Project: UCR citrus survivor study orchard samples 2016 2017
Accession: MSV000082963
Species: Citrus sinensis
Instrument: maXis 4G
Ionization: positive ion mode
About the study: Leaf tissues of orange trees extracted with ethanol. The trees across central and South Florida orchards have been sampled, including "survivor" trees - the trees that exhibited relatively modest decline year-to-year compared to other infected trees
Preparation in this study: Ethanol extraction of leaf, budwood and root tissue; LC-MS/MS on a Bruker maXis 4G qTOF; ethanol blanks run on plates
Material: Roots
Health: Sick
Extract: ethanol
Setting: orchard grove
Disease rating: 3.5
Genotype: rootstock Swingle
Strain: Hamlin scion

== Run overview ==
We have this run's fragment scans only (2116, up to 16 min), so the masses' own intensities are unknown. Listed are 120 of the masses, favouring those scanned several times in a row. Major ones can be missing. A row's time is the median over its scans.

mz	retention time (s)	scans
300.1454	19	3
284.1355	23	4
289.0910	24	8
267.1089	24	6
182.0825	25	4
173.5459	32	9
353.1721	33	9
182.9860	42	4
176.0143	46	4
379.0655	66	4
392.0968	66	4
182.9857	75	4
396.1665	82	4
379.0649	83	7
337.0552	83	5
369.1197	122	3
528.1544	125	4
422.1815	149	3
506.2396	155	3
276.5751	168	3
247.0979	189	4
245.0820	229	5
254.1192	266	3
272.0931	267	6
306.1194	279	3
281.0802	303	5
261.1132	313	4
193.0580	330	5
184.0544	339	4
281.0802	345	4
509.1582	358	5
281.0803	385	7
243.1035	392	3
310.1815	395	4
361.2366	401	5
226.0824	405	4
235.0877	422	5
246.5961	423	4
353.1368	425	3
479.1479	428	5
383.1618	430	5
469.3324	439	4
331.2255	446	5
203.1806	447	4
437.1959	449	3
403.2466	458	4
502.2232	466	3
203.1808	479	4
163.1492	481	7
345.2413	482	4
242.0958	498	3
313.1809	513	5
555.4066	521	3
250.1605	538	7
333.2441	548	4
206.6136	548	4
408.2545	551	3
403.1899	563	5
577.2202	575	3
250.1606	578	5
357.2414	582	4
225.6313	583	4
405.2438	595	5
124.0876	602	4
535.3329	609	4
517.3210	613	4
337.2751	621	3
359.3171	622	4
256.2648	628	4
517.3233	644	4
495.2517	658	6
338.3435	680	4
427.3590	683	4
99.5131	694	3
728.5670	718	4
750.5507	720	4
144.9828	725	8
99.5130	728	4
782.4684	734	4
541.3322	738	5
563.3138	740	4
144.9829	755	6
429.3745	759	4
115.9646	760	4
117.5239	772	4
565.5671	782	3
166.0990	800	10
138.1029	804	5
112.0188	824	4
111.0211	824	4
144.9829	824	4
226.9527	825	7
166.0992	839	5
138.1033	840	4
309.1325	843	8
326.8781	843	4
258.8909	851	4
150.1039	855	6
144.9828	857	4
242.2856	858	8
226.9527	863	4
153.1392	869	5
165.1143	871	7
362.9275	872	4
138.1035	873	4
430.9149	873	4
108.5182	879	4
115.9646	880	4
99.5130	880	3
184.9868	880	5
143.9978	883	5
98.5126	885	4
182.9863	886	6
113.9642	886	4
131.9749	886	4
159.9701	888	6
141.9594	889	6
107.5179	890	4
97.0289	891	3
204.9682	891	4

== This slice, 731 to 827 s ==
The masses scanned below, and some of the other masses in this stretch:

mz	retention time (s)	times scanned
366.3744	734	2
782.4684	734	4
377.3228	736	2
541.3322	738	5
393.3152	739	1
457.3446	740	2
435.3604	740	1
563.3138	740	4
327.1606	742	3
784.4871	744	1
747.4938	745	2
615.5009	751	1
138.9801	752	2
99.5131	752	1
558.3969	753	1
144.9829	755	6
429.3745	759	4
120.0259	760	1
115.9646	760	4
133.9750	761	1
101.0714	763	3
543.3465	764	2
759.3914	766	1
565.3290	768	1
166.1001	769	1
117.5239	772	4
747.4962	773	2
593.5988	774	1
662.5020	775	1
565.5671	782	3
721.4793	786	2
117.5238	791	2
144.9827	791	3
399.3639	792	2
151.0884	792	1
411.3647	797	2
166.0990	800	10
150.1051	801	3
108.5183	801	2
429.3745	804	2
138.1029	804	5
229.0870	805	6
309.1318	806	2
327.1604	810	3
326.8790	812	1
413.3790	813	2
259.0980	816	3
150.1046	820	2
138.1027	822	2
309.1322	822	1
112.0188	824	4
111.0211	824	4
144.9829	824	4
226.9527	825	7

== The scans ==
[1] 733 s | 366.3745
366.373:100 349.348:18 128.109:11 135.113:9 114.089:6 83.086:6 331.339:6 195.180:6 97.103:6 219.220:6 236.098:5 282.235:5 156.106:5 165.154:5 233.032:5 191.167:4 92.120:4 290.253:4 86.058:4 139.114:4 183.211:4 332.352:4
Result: Ion formula probably C24H48NO+.

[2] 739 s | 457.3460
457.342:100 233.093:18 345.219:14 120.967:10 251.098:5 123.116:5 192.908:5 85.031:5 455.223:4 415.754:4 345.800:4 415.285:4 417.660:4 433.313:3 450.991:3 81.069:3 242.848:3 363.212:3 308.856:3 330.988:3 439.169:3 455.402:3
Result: The ion is C24H51NaO4P+. This scan alone may not settle the call.

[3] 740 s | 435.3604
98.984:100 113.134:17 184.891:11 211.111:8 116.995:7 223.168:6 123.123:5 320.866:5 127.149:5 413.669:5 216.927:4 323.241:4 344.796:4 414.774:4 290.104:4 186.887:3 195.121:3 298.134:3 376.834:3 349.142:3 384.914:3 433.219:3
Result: [M+H]+ of C24H51O4P; best candidate, uncertain: Tris(2-ethylhexyl)phosphate, CCCCC(CC)COP(=O)(OCC(CC)CCCC)OCC(CC)CCCC. Confidence 0.61. Class: Organic phosphoric acids and derivatives.
Fragment ions:
211.111 = C8H20O4P+
127.149 = C9H19+
113.134 = C8H17+
98.984 = H4O4P+
Candidates for C24H51O4P [M+H]+, with the chance of each:
Tris(2-ethylhexyl)phosphate, CCCCC(CC)COP(=O)(OCC(CC)CCCC)OCC(CC)CCCC (0.61)
trioctyl phosphate, CCCCCCCCOP(=O)(OCCCCCCCC)OCCCCCCCC (0.03)
other (0.36)

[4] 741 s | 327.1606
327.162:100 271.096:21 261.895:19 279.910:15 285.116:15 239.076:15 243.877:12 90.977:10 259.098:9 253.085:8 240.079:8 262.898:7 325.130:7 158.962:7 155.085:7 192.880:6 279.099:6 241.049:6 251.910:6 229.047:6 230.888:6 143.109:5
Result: Ion formula probably C20H23O4+.

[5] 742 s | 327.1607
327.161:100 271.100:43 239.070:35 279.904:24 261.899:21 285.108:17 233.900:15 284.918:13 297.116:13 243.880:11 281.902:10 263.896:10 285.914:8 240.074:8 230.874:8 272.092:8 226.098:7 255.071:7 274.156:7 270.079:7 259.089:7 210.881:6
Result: The ion is C20H23O4+. This scan alone may not settle the call.

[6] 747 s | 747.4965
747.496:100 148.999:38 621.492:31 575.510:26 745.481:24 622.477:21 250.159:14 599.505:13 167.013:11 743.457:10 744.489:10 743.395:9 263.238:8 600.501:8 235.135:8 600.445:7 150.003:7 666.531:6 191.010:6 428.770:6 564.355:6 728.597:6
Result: Tentatively CCCCCC=CCC=CCCCCCCCC(=O)OCC(COP(=O)(O)OCC)OC(=O)CCCCCCCC=CCC=CCCCCC or a related isomer (C41H73O8P, [M+Na]+). The call may need more than this one scan. Confidence 0.55.
Fragment ions:
747.496 = precursor
575.510 = C37H67O4+
263.238 = C18H31O+
235.135 = C14H19O3+
148.999 = C2H7NaO4P+
Candidates for C41H73O8P [M+Na]+, with the chance of each:
CCCCCC=CCC=CCCCCCCCC(=O)OCC(COP(=O)(O)OCC)OC(=O)CCCCCCCC=CCC=CCCCCC (0.13)
CCCCCC=CCC=CCC=CCC=CCCCC(=O)OC(COC(=O)CCCCCCCCCCCCCCC)COP(=O)(O)OCC (0.11)
CCC=CCC=CCC=CCC=CCCC(=O)OC(COC(=O)CCCCCCCCCCCCCCCCCCC)COP(=O)(O)OCC (0.03)
other (0.73)

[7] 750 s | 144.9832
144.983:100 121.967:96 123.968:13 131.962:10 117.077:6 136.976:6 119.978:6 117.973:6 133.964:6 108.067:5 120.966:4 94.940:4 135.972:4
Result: Likely inorganic or metal-containing ion. Confidence 0.80.

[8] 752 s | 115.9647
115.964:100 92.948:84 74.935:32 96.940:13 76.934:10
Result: Likely inorganic or metal-containing ion. This scan alone may not settle the call. Confidence 0.78.

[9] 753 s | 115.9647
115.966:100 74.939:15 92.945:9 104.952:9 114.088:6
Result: Likely inorganic or metal-containing ion. This scan alone may not settle the call. Confidence 0.72.

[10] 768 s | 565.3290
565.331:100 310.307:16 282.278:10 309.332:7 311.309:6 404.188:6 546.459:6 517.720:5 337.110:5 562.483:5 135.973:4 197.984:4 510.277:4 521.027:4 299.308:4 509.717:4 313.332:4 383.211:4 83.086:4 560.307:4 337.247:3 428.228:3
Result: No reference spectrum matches. Formula: undetermined. Small ions: 83.086 C6H11+.

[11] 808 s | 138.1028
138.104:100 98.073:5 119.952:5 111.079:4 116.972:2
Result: Ion formula probably C7H12N3+. This scan alone may not settle the call.

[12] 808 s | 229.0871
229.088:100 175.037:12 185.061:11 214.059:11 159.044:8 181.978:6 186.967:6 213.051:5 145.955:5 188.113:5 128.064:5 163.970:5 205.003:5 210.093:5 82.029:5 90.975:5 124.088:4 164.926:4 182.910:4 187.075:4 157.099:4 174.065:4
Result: Ion formula probably C14H13O3+.

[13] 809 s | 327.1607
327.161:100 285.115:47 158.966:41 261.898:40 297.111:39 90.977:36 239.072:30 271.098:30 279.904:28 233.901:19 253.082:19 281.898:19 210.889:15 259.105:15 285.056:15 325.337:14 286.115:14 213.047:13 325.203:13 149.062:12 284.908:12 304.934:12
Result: The ion is C20H23O4+. This scan alone may not settle the call. Some main peaks are unassigned, so the spectrum may be mixed.

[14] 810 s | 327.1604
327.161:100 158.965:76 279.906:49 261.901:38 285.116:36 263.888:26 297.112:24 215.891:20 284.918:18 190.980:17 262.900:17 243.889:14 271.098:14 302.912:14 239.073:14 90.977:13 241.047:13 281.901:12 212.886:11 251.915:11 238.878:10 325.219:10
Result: The ion is C20H23O4+. This scan alone may not settle the call. Some main peaks are unassigned, so the spectrum may be mixed.

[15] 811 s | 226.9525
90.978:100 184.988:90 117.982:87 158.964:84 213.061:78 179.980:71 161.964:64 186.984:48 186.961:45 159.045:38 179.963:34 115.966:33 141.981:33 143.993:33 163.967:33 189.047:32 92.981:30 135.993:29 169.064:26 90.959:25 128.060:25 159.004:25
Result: Likely salt cluster ion. This scan alone may not settle the call. Confidence 0.78.

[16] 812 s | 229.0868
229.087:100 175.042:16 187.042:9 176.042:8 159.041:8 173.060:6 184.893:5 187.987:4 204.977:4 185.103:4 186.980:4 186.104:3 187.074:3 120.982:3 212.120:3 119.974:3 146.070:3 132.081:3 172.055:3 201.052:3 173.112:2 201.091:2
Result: Ion formula probably C14H13O3+. This scan alone may not settle the call.

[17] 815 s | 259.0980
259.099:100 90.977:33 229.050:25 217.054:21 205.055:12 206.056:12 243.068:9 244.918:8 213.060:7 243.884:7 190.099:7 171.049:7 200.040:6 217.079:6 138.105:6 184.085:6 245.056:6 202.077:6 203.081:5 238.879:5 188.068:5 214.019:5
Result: The ion is C15H15O4+. This scan alone may not settle the call.

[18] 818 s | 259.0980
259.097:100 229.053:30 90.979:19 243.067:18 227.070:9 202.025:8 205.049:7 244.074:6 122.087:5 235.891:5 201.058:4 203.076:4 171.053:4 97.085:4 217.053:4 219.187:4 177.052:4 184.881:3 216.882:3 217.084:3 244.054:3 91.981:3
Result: Ion formula probably C15H15O4+.

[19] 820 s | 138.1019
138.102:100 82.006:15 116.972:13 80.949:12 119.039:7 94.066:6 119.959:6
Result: Ion formula probably C7H12N3+. This scan alone may not settle the call.

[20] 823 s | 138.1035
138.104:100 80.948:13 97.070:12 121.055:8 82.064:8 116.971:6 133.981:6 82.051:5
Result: The ion is C7H12N3+. This scan alone may not settle the call.

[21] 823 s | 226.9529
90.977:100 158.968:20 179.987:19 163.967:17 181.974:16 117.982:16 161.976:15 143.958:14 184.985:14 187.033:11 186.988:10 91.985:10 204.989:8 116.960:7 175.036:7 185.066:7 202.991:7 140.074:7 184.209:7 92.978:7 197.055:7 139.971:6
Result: Likely salt cluster ion. This scan alone may not settle the call. Confidence 0.78.

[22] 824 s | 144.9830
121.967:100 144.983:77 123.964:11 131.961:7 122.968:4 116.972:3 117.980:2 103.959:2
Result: Likely inorganic or metal-containing ion. Confidence 0.80.

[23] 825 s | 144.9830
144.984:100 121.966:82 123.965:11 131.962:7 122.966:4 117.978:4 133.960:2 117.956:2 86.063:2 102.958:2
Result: Likely inorganic or metal-containing ion. Confidence 0.80.

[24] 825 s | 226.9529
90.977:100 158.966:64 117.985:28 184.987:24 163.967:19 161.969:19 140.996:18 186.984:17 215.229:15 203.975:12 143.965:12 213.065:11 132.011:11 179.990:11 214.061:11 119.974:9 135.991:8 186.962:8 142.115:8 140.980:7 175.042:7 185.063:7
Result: Likely salt cluster ion. This scan alone may not settle the call. Confidence 0.78.

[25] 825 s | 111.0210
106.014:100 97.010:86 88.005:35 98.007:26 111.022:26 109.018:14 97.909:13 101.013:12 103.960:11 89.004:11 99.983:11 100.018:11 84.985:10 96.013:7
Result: Ion formula probably C2H8O3P+. This scan alone may not settle the call. Some main peaks are unassigned, so the spectrum may be mixed.

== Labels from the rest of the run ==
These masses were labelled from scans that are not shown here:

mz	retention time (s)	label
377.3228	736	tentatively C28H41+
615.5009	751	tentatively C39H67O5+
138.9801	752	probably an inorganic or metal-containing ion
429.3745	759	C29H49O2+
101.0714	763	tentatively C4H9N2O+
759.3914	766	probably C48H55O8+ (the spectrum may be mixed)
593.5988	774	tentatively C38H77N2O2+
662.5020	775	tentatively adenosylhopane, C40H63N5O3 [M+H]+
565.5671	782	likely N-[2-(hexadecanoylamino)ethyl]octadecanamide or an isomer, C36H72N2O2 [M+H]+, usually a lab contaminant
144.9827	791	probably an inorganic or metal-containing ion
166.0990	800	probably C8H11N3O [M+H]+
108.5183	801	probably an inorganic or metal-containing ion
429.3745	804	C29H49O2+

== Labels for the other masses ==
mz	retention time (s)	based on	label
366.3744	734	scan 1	tentatively C24H48NO+
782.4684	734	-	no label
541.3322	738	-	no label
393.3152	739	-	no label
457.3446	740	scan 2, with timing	probably [M+Na]+ of the molecule that gives 435.3604 (tentatively Tris(2-ethylhexyl)phosphate), usually a lab contaminant
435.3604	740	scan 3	tentatively Tris(2-ethylhexyl)phosphate, C24H51O4P [M+H]+, usually a lab contaminant
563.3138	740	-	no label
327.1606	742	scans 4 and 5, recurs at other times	tentatively C20H23O4+ (perhaps background, or a peak's tail)
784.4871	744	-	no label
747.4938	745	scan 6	tentatively CCCCCC=CCC=CCCCCCCCC(=O)OCC(COP(=O)(O)OCC)OC(=O)CCCCCCCC=CCC=CCCCCC or an isomer, C41H73O8P [M+Na]+
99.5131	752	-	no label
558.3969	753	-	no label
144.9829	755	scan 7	probably an inorganic or metal-containing ion
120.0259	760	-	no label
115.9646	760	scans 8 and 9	probably an inorganic or metal-containing ion
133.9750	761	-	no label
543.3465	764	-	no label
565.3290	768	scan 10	no label
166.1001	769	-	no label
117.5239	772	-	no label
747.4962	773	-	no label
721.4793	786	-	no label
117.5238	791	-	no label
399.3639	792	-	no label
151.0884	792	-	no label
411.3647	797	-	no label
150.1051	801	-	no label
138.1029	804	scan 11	tentatively C7H12N3+
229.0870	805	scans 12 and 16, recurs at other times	tentatively C14H13O3+ (perhaps background, or a peak's tail)
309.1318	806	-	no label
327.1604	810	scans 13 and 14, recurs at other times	probably C20H23O4+ (the spectrum may be mixed) (perhaps background, or a peak's tail)
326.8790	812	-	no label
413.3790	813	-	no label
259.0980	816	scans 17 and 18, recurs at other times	probably C15H15O4+ (perhaps background, or a peak's tail)
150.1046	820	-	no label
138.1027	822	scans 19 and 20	tentatively C7H12N3+
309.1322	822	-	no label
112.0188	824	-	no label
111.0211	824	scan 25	tentatively C2H8O3P+ (the spectrum may be mixed)
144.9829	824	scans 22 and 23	probably an inorganic or metal-containing ion
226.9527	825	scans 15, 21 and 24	probably a salt cluster ion

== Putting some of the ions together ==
- At 740 s, 2 masses probably come from one molecule, tentatively Tris(2-ethylhexyl)phosphate (C24H51O4P), usually a lab contaminant: 435.3604 [M+H]+ and 457.3446 [M+Na]+.